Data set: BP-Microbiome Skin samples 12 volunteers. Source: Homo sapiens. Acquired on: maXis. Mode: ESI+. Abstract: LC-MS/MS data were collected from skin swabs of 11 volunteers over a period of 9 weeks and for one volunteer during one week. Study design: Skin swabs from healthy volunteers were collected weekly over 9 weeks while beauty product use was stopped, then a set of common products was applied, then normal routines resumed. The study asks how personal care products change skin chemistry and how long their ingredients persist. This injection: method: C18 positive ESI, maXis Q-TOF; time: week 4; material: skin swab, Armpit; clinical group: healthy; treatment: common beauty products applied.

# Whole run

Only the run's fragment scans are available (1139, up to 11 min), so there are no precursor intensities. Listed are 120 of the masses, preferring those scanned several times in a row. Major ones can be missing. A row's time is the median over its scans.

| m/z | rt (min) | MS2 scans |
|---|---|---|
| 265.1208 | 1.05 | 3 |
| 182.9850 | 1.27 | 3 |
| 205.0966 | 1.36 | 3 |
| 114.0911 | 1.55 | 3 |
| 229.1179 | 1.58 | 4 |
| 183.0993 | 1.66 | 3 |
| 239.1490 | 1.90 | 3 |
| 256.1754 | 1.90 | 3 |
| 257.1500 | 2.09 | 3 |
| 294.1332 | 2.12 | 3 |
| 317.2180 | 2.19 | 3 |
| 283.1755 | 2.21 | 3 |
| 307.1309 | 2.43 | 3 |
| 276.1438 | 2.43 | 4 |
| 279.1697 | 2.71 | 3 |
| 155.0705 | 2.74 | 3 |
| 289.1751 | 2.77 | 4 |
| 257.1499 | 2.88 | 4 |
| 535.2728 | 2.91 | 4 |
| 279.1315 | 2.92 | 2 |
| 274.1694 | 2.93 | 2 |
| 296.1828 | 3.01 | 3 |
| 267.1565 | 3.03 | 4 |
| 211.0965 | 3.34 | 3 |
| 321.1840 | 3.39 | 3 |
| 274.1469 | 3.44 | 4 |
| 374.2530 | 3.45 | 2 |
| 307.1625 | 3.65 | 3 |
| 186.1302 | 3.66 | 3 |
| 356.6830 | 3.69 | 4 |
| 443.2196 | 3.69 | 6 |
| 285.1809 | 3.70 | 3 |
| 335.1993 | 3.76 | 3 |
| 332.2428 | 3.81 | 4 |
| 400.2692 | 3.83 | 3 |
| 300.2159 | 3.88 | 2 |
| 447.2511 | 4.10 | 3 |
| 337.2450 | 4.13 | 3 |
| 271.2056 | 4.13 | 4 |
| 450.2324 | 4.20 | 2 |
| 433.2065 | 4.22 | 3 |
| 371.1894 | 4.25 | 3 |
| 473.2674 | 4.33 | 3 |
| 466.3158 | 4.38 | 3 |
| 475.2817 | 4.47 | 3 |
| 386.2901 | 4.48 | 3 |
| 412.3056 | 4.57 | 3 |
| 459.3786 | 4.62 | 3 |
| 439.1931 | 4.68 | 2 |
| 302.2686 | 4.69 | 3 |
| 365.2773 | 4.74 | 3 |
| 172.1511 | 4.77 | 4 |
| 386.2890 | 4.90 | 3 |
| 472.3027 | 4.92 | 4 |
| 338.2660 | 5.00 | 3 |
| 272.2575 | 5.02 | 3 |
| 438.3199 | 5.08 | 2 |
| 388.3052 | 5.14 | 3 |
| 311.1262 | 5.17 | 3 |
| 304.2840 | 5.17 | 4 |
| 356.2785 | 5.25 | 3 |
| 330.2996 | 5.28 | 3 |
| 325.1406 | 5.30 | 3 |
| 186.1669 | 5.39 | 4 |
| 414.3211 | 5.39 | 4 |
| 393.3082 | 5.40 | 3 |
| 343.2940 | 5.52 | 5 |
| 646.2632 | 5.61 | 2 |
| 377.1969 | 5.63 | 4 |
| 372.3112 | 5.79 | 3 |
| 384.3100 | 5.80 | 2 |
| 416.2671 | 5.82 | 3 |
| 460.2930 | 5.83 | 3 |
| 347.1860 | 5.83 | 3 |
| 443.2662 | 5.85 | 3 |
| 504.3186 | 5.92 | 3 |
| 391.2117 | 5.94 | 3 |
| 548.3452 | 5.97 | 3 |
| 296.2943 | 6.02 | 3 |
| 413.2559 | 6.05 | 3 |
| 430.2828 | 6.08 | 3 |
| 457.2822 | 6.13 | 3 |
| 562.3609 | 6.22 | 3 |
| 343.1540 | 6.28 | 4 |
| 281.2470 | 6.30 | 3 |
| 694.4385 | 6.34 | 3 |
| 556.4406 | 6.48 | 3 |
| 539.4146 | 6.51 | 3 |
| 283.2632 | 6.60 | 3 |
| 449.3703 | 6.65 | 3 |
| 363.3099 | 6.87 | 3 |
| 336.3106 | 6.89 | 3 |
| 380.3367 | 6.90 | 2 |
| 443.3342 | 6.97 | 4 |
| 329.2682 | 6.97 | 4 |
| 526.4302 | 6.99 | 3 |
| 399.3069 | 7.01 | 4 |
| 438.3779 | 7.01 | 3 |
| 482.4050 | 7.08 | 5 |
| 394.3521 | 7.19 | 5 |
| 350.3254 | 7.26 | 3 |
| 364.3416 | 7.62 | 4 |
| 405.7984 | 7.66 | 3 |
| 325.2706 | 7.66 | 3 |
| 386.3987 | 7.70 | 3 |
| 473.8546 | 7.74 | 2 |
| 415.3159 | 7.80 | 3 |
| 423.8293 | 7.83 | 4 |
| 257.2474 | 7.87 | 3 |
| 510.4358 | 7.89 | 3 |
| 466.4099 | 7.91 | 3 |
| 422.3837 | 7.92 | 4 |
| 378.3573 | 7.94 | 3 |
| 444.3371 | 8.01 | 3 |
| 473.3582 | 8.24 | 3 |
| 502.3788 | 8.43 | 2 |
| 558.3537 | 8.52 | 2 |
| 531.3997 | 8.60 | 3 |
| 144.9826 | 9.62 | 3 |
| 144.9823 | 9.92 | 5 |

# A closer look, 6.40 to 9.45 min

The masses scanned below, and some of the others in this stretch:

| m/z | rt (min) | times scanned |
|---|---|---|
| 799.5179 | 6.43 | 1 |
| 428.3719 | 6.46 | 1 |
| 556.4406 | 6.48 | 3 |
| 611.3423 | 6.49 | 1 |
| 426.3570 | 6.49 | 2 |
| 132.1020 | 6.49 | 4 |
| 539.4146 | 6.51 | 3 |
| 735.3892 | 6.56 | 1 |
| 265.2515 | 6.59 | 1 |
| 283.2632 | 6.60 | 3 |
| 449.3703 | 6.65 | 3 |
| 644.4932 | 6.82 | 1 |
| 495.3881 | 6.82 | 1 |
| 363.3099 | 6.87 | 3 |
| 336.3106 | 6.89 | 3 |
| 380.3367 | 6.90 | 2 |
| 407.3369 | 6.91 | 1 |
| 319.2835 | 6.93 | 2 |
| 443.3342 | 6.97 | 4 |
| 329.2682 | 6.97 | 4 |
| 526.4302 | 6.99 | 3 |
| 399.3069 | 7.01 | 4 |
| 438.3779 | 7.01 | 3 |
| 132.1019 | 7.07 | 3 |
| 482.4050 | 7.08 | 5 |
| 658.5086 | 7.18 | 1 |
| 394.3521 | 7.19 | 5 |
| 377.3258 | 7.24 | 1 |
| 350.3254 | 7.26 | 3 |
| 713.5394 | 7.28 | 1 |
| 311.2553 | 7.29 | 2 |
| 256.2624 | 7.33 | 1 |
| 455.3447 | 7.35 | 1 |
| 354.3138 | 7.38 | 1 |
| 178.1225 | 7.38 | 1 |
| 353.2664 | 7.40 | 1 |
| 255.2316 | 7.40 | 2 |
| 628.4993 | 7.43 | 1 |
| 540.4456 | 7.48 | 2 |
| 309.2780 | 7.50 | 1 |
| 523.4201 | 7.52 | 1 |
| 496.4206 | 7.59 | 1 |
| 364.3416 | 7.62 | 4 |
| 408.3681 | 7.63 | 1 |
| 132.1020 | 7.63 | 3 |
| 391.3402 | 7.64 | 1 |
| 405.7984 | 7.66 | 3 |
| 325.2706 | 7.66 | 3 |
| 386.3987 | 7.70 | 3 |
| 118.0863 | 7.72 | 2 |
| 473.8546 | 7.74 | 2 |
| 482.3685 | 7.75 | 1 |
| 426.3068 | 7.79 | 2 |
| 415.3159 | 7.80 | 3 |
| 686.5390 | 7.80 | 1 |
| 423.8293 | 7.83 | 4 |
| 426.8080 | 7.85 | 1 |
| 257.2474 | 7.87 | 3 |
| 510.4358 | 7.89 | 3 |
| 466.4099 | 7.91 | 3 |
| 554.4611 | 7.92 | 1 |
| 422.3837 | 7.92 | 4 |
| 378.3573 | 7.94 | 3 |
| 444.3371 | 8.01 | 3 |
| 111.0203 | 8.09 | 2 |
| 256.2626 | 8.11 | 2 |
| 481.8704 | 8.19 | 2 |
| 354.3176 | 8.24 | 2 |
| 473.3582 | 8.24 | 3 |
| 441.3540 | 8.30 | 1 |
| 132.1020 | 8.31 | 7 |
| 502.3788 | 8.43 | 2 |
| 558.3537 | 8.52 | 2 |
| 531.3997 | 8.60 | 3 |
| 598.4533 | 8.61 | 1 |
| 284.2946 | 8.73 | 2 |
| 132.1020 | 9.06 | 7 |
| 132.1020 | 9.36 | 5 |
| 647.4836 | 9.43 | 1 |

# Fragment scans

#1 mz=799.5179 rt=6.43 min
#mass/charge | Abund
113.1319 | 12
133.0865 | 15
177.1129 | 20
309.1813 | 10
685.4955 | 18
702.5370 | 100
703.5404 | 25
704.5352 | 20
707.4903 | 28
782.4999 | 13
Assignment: Small ions: 113.1319 C8H17+. No formula scored well. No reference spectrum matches.

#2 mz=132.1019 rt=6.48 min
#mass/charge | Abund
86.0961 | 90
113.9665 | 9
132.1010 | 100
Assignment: Likely formula C6H13NO2 ([M+H]+, ion C6H14NO2+). (p = 0.99).
Annotated peaks:
132.1010 = C6H14NO2+ precursor
86.0961 = C5H12N+ (loss of CH2O2)
Possible structures for C6H13NO2 [M+H]+ (probability):
Leucine, CC(C)CC(N)C(=O)O: 0.23
Isoleucine, CCC(C)C(N)C(=O)O: 0.10
something else: 0.67

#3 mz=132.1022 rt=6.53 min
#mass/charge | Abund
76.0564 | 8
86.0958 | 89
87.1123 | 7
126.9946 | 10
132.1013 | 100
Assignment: Likely formula C6H13NO2 ([M+H]+, ion C6H14NO2+). (p = 0.94).
Annotated peaks:
132.1013 = C6H14NO2+ precursor
86.0958 = C5H12N+ (loss of CH2O2)
Possible structures for C6H13NO2 [M+H]+ (probability):
Isoleucine, CCC(C)C(N)C(=O)O: 0.26
Leucine, CC(C)CC(N)C(=O)O: 0.05
something else: 0.69

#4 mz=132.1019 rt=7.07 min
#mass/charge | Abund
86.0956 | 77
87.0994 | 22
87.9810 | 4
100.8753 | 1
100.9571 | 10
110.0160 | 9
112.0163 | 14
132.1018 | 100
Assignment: Likely formula C6H13NO2 ([M+H]+, ion C6H14NO2+). (p = 0.95).
Annotated peaks:
132.1018 = C6H14NO2+ precursor
86.0956 = C5H12N+ (loss of CH2O2)
Possible structures for C6H13NO2 [M+H]+ (probability):
Leucine, CC(C)CC(N)C(=O)O: 0.24
Isoleucine, CCC(C)C(N)C(=O)O: 0.10
something else: 0.66

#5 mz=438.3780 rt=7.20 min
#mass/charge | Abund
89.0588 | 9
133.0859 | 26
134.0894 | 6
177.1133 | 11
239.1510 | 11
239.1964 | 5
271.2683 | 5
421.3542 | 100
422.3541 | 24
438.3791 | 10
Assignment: Likely formula C23H48O6 ([M+NH4]+, ion C23H52NO6+). (p = 0.93). Class: Organooxygen compounds.
Annotated peaks:
438.3791 = C23H52NO6+ precursor
421.3542 = C23H49O6+ (loss of NH3)
Possible structures for C23H48O6 [M+NH4]+ (probability):
2-[2-[2-[2-(2-tridecoxyethoxy)ethoxy]ethoxy]ethoxy]ethanol, CCCCCCCCCCCCCOCCOCCOCCOCCOCCO: 0.37
CCCCCCCCCCC(C)COCCOCCOCCOCCOCCO (in silico): 0.03
something else: 0.60

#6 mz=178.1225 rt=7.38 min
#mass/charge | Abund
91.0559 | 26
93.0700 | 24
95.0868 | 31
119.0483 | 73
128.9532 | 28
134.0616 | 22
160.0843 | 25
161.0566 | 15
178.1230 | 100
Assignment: Ion formula C11H16NO+; adduct and structure open. (p = 0.95).
Annotated peaks:
178.1230 = C11H16NO+ precursor
119.0483 = C8H7O+ (loss of C3H9N)
95.0868 = C7H11+ (loss of C4H5NO)
93.0700 = C7H9+ (loss of C4H7NO)

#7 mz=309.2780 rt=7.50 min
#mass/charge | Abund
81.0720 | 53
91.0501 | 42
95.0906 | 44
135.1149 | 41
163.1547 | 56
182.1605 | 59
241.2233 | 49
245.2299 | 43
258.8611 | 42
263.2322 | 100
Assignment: Tentative composition C20H37O2+. Some main peaks are unassigned, so the spectrum may be mixed.

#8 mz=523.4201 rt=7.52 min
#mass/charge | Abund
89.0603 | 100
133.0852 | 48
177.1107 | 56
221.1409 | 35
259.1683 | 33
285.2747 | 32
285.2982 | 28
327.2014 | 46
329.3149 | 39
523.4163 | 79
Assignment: Tentative composition C28H59O8+.

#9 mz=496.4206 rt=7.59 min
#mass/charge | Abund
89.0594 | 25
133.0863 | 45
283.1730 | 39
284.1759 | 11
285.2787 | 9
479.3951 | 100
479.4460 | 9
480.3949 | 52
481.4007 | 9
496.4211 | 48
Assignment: Tentatively 3,6,9,12,15,18-Hexaoxadotriacontan-1-ol, CCCCCCCCCCCCCCOCCOCCOCCOCCOCCOCCO or a related isomer (C26H54O7, [M+NH4]+). (p = 0.64).
Annotated peaks:
496.4211 = C26H58NO7+ precursor
479.3951 = C26H55O7+ (loss of NH3)
283.1730 = C12H27O7+

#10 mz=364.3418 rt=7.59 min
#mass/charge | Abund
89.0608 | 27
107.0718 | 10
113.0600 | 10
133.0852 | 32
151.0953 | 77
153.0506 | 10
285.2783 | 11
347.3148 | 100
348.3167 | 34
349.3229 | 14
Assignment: Likely formula C20H42O4 ([M+NH4]+, ion C20H46NO4+). (p = 0.92). Class: Organooxygen compounds.
Annotated peaks:
347.3148 = C20H43O4+ (loss of NH3)
285.2783 = C18H37O2+
151.0953 = C6H15O4+
113.0600 = C6H9O2+
Possible structures for C20H42O4 [M+NH4]+ (probability):
2-[2-(2-tetradecoxyethoxy)ethoxy]ethanol, CCCCCCCCCCCCCCOCCOCCOCCO: 0.47
something else: 0.53

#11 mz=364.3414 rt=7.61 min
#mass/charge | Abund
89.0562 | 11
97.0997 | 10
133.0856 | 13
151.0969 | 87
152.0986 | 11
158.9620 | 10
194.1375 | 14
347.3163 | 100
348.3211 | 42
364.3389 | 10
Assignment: Likely formula C20H42O4 ([M+NH4]+, ion C20H46NO4+). This scan alone may not settle the call. (p = 0.70).
Annotated peaks:
364.3389 = C20H46NO4+ precursor
347.3163 = C20H43O4+ (loss of NH3)
194.1375 = C8H20NO4+ (loss of C12H26)
151.0969 = C6H15O4+
97.0997 = C7H13+
Possible structures for C20H42O4 [M+NH4]+ (probability):
2-[2-(2-tetradecoxyethoxy)ethoxy]ethanol, CCCCCCCCCCCCCCOCCOCCOCCO: 0.24
2-[2-(2-tetradecan-2-yloxyethoxy)ethoxy]ethanol, CCCCCCCCCCCCC(C)OCCOCCOCCO: 0.07
something else: 0.69

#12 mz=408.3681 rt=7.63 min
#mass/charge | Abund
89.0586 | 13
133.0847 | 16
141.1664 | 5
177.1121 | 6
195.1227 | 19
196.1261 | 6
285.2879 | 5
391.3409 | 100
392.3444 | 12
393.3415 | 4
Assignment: Tentatively 2-[2-[2-(2-tetradecoxyethoxy)ethoxy]ethoxy]ethanol, CCCCCCCCCCCCCCOCCOCCOCCOCCO or a related isomer (C22H46O5, [M+NH4]+). (p = 0.58). Class: Organooxygen compounds.
Annotated peaks:
391.3409 = C22H47O5+ (loss of NH3)
195.1227 = C8H19O5+

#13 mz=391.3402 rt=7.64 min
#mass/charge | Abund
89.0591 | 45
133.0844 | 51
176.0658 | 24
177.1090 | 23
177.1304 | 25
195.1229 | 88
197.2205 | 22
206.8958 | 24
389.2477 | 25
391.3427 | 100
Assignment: Comes out with scan 12, and together they fit one molecule, C22H46O5, as [M+NH4]+ there and [M+H]+ here. The ion is then C22H47O5+.

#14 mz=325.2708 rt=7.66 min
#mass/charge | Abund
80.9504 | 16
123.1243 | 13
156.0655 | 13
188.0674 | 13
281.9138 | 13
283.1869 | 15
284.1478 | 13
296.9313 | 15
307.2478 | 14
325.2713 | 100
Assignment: Tentative composition C20H37O3+. This scan alone may not settle the call. Some main peaks are unassigned, so the spectrum may be mixed.

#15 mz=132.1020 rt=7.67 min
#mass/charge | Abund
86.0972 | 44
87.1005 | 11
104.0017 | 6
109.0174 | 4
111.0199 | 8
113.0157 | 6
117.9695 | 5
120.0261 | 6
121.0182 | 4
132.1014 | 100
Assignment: Likely formula C6H13NO2 ([M+H]+, ion C6H14NO2+). (p = 0.93). Class: Carboxylic acids and derivatives. This scan alone may not settle the call.
Annotated peaks:
132.1014 = C6H14NO2+ precursor
86.0972 = C5H12N+ (loss of CH2O2)
Possible structures for C6H13NO2 [M+H]+ (probability):
Leucine, CC(C)CC(N)C(=O)O: 0.45
Isoleucine, CCC(C)C(N)C(=O)O: 0.09
something else: 0.46

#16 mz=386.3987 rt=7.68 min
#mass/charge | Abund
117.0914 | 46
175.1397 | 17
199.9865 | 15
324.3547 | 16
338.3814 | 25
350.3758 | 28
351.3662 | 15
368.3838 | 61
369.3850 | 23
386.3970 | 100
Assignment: Tentative composition C24H52NO2+.

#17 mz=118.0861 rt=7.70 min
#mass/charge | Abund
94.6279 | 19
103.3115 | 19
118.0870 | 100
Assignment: Tentative composition C5H12NO2+. This scan alone may not settle the call.

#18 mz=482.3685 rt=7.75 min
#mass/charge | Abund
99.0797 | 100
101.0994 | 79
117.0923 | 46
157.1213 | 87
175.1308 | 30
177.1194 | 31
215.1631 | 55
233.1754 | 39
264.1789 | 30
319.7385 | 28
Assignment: Tentative composition C24H52NO8+. Another ion of the same compound would help confirm this.

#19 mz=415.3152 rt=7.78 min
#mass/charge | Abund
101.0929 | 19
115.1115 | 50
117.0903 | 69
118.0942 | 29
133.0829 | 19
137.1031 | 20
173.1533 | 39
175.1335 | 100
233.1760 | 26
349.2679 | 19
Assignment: Tentative formulas, best first: C22H43N2O5+ 0.10. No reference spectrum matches.

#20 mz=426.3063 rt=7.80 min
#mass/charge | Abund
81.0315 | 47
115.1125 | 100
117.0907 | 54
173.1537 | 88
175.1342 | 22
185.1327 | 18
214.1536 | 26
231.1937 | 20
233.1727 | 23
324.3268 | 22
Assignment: Tentative composition C20H44NO8+. (p = 0.82).
Annotated peaks:
233.1727 = C12H25O4+ (loss of C8H19NO4)
231.1937 = C13H27O3+ (loss of C7H17NO5)
185.1327 = C14H17+
175.1342 = C9H19O3+
173.1537 = C10H21O2+
117.0907 = C6H13O2+
115.1125 = C7H15O+

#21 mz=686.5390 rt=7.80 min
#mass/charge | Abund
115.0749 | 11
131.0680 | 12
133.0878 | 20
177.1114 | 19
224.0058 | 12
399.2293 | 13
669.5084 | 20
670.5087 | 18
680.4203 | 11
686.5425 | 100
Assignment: Tentative composition C35H76NO11+. This scan alone may not settle the call.

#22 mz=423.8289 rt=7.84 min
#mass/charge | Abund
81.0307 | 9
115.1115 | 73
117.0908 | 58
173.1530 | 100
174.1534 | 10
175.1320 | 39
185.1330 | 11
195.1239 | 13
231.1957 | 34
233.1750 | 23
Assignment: No formula scored well. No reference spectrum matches.

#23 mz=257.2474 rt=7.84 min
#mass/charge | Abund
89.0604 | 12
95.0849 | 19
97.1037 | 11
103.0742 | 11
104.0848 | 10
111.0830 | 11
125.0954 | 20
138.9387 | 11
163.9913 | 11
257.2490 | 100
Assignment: Tentative composition C16H33O2+.

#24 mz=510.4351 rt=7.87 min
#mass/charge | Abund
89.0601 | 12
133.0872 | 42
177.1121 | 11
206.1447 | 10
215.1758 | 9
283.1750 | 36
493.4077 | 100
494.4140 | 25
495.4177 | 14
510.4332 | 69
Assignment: Tentatively CCCCCCCCCCCCCCCOCCOCCOCCOCCOCCOCCO or a related isomer (C27H56O7, [M+NH4]+). This scan alone may not settle the call. (p = 0.57).
Annotated peaks:
510.4332 = C27H60NO7+ precursor
493.4077 = C27H57O7+ (loss of NH3)
283.1750 = C12H27O7+

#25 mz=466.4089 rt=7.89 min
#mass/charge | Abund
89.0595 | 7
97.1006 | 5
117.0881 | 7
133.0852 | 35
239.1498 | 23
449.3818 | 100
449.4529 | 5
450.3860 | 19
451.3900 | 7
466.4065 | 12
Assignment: Likely formula C25H52O6 ([M+NH4]+, ion C25H56NO6+). (p = 0.76).
Annotated peaks:
466.4065 = C25H56NO6+ precursor
449.3818 = C25H53O6+ (loss of NH3)
239.1498 = C10H23O6+
97.1006 = C7H13+
Possible structures for C25H52O6 [M+NH4]+ (probability):
CCCCCCCCCCCCCCCOCCOCCOCCOCCOCCO: 0.48
CC(C)CCCC(C)CCCC(C)CCOCCOCCOCCOCCOCCO: 0.04
something else: 0.48

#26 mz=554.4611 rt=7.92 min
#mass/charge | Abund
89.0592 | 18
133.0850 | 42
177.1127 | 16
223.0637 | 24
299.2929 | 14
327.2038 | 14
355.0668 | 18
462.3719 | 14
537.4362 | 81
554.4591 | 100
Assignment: Mass differences fit NH3 to 537.4362. Small ions: 89.0592 C4H9O2+. Commonly read as 89.0592 (polyethylene glycol unit), though other structures fit. No formula scored well. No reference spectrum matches.

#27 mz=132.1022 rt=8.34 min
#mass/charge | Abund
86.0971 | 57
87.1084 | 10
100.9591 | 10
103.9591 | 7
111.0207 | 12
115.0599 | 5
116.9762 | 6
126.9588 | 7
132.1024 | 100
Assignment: Likely formula C6H13NO2 ([M+H]+, ion C6H14NO2+). (p = 0.98). Class: Carboxylic acids and derivatives.
Annotated peaks:
132.1024 = C6H14NO2+ precursor
86.0971 = C5H12N+ (loss of CH2O2)
Possible structures for C6H13NO2 [M+H]+ (probability):
Isoleucine, CCC(C)C(N)C(=O)O: 0.14
Leucine, CC(C)CC(N)C(=O)O: 0.05
something else: 0.81

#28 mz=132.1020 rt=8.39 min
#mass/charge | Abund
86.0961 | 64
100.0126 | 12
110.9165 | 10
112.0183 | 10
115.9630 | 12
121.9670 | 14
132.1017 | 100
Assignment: Likely formula C6H13NO2 ([M+H]+, ion C6H14NO2+). (p = 0.93). Class: Carboxylic acids and derivatives.
Annotated peaks:
132.1017 = C6H14NO2+ precursor
86.0961 = C5H12N+ (loss of CH2O2)
Possible structures for C6H13NO2 [M+H]+ (probability):
Leucine, CC(C)CC(N)C(=O)O: 0.24
Isoleucine, CCC(C)C(N)C(=O)O: 0.07
something else: 0.69

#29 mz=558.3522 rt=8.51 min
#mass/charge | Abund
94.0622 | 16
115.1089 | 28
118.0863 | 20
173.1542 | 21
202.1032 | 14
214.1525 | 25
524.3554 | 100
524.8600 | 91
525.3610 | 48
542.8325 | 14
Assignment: Small ions: 118.0863 C5H12NO2+. No formula scored well. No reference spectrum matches.

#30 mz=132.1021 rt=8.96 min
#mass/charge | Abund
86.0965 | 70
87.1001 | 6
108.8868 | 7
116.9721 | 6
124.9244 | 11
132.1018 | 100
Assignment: Likely formula C6H13NO2 ([M+H]+, ion C6H14NO2+). (p = 0.97). Class: Carboxylic acids and derivatives.
Annotated peaks:
132.1018 = C6H14NO2+ precursor
86.0965 = C5H12N+ (loss of CH2O2)
Possible structures for C6H13NO2 [M+H]+ (probability):
Leucine, CC(C)CC(N)C(=O)O: 0.26
Isoleucine, CCC(C)C(N)C(=O)O: 0.04
something else: 0.70

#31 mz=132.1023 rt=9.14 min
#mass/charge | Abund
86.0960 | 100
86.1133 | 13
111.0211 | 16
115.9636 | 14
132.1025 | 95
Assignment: Likely formula C6H13NO2 ([M+H]+, ion C6H14NO2+). (p = 0.98).
Annotated peaks:
132.1025 = C6H14NO2+ precursor
86.0960 = C5H12N+ (loss of CH2O2)
Possible structures for C6H13NO2 [M+H]+ (probability):
Leucine, CC(C)CC(N)C(=O)O: 0.27
Isoleucine, CCC(C)C(N)C(=O)O: 0.06
something else: 0.67

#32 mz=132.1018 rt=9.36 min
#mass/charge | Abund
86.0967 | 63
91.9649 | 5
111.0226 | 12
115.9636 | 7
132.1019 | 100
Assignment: Likely formula C6H13NO2 ([M+H]+, ion C6H14NO2+). (p = 0.98). Class: Carboxylic acids and derivatives.
Annotated peaks:
132.1019 = C6H14NO2+ precursor
86.0967 = C5H12N+ (loss of CH2O2)
Possible structures for C6H13NO2 [M+H]+ (probability):
Leucine, CC(C)CC(N)C(=O)O: 0.27
Isoleucine, CCC(C)C(N)C(=O)O: 0.06
something else: 0.67

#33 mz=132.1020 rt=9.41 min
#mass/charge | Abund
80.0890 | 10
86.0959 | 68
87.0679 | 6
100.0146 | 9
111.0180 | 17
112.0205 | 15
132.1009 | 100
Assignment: Likely formula C6H13NO2 ([M+H]+, ion C6H14NO2+). (p = 0.98). Class: Carboxylic acids and derivatives.
Annotated peaks:
132.1009 = C6H14NO2+ precursor
86.0959 = C5H12N+ (loss of CH2O2)
Possible structures for C6H13NO2 [M+H]+ (probability):
Leucine, CC(C)CC(N)C(=O)O: 0.25
Isoleucine, CCC(C)C(N)C(=O)O: 0.10
something else: 0.65

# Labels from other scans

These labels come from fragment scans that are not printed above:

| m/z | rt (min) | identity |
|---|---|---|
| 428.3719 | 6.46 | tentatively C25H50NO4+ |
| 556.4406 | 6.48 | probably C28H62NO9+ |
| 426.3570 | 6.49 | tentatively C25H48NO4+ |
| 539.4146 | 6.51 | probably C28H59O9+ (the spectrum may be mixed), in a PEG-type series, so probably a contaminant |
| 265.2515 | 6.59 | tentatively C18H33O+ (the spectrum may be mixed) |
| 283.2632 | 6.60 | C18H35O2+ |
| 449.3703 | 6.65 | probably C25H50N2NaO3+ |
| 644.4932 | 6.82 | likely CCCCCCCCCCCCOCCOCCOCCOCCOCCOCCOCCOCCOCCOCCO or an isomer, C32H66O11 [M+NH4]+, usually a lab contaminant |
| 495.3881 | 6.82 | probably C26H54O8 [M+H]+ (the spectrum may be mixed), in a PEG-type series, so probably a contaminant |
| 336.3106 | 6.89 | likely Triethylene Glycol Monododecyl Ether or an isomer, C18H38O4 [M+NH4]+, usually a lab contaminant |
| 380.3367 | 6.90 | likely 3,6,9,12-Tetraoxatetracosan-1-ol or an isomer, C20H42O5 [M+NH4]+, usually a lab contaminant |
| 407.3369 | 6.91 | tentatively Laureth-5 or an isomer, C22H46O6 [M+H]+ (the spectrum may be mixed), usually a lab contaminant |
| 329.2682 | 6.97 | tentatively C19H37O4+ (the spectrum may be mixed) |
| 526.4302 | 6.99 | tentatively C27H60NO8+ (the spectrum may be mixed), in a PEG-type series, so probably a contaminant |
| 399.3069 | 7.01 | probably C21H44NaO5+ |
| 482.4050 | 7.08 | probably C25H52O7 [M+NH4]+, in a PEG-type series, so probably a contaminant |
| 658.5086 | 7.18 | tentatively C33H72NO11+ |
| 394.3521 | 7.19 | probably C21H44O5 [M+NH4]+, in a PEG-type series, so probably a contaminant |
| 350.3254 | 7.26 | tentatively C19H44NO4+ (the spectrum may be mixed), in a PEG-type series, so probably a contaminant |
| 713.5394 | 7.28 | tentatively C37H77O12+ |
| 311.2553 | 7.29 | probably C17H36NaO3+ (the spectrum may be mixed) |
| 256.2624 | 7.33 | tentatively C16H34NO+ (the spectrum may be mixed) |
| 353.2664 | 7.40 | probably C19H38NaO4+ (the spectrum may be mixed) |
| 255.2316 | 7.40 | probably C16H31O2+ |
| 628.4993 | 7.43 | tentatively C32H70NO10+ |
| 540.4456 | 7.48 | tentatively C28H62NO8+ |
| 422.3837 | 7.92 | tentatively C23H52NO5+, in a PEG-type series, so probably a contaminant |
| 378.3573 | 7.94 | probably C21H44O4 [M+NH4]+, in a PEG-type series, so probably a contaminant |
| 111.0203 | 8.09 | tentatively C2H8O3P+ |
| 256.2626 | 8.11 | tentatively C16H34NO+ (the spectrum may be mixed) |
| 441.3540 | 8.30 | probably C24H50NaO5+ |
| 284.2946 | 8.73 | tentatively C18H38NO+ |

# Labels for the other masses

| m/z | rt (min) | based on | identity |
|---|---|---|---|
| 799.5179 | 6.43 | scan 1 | unknown |
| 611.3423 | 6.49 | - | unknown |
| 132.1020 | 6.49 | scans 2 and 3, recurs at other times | probably C6H13NO2 [M+H]+ (perhaps background, or a peak's tail) |
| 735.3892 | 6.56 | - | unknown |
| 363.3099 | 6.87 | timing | probably [M+H]+ of the molecule that gives 380.3367 (likely 3,6,9,12-Tetraoxatetracosan-1-ol or an isomer), usually a lab contaminant |
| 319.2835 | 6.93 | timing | probably [M+H]+ of the molecule that gives 336.3106 (likely Triethylene Glycol Monododecyl Ether or an isomer), usually a lab contaminant |
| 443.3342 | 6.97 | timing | probably [M+Na]+ of the molecule that gives 438.3779 (C23H48O6), in a PEG-type series, so probably a contaminant |
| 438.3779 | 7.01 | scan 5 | probably C23H48O6 [M+NH4]+, in a PEG-type series, so probably a contaminant |
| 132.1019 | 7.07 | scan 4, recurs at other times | probably C6H13NO2 [M+H]+ (perhaps background, or a peak's tail) |
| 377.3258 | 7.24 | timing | probably [M+H]+ of the molecule that gives 394.3521 (C21H44O5), in a PEG-type series, so probably a contaminant |
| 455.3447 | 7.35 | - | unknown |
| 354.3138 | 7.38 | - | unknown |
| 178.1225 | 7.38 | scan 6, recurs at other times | C11H16NO+ (perhaps background, or a peak's tail) |
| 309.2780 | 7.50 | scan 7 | tentatively C20H37O2+ (the spectrum may be mixed) |
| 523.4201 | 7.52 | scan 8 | tentatively C28H59O8+ |
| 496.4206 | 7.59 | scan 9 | tentatively 3,6,9,12,15,18-Hexaoxadotriacontan-1-ol or an isomer, C26H54O7 [M+NH4]+, usually a lab contaminant |
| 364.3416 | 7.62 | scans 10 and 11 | probably C20H42O4 [M+NH4]+ |
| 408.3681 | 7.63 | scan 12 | tentatively 2-[2-[2-(2-tetradecoxyethoxy)ethoxy]ethoxy]ethanol or an isomer, C22H46O5 [M+NH4]+, usually a lab contaminant |
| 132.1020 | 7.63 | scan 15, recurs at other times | probably C6H13NO2 [M+H]+ (perhaps background, or a peak's tail) |
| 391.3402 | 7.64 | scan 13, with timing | probably [M+H]+ of the molecule that gives 408.3681 (C22H46O5), usually a lab contaminant |
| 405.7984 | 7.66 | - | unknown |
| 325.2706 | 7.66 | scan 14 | tentatively C20H37O3+ (the spectrum may be mixed) |
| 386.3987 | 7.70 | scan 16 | tentatively C24H52NO2+ |
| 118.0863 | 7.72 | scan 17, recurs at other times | tentatively C5H12NO2+ (perhaps background, or a peak's tail) |
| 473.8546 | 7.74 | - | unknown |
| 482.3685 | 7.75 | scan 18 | tentatively C24H52NO8+ |
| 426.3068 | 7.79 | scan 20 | tentatively C20H44NO8+ |
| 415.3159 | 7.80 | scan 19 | unknown |
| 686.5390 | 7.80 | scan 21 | tentatively C35H76NO11+ |
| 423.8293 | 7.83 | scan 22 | unknown |
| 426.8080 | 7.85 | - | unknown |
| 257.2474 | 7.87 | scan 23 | tentatively C16H33O2+ |
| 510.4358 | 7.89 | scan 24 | tentatively CCCCCCCCCCCCCCCOCCOCCOCCOCCOCCOCCO or an isomer, C27H56O7 [M+NH4]+, usually a lab contaminant |
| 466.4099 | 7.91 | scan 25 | probably C25H52O6 [M+NH4]+, in a PEG-type series, so probably a contaminant |
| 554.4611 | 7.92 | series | probably a PEG-type polymer or detergent, in a series 44.026 Da apart in neutral mass |
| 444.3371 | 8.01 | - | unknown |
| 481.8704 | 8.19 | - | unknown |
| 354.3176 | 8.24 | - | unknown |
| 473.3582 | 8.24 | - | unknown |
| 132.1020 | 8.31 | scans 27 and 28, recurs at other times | probably C6H13NO2 [M+H]+ (perhaps background, or a peak's tail) |
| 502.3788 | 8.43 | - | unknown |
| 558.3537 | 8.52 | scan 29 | unknown |
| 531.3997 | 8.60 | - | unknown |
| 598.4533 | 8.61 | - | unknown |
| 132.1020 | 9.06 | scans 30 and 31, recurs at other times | probably C6H13NO2 [M+H]+ (perhaps background, or a peak's tail) |
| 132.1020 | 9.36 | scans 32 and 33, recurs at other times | probably C6H13NO2 [M+H]+ (perhaps background, or a peak's tail) |
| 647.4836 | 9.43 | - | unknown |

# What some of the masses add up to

- At 6.89 min, 2 masses probably come from one molecule, likely Triethylene Glycol Monododecyl Ether or an isomer (C18H38O4), usually a lab contaminant: 336.3106 [M+NH4]+ and 319.2835 [M+H]+.
- At 6.90 min, 2 masses probably come from one molecule, likely 3,6,9,12-Tetraoxatetracosan-1-ol or an isomer (C20H42O5), usually a lab contaminant: 380.3367 [M+NH4]+ and 363.3099 [M+H]+.
- At 7.01 min, 2 masses probably come from one molecule, C23H48O6, in a PEG-type series, so probably a contaminant: 438.3779 [M+NH4]+ and 443.3342 [M+Na]+.
- At 7.19 min, 2 masses probably come from one molecule, C21H44O5, in a PEG-type series, so probably a contaminant: 394.3521 [M+NH4]+ and 377.3258 [M+H]+.
- At 7.63 min, 2 masses probably come from one molecule, tentatively 2-[2-[2-(2-tetradecoxyethoxy)ethoxy]ethoxy]ethanol or an isomer (C22H46O5), usually a lab contaminant: 408.3681 [M+NH4]+ and 391.3402 [M+H]+.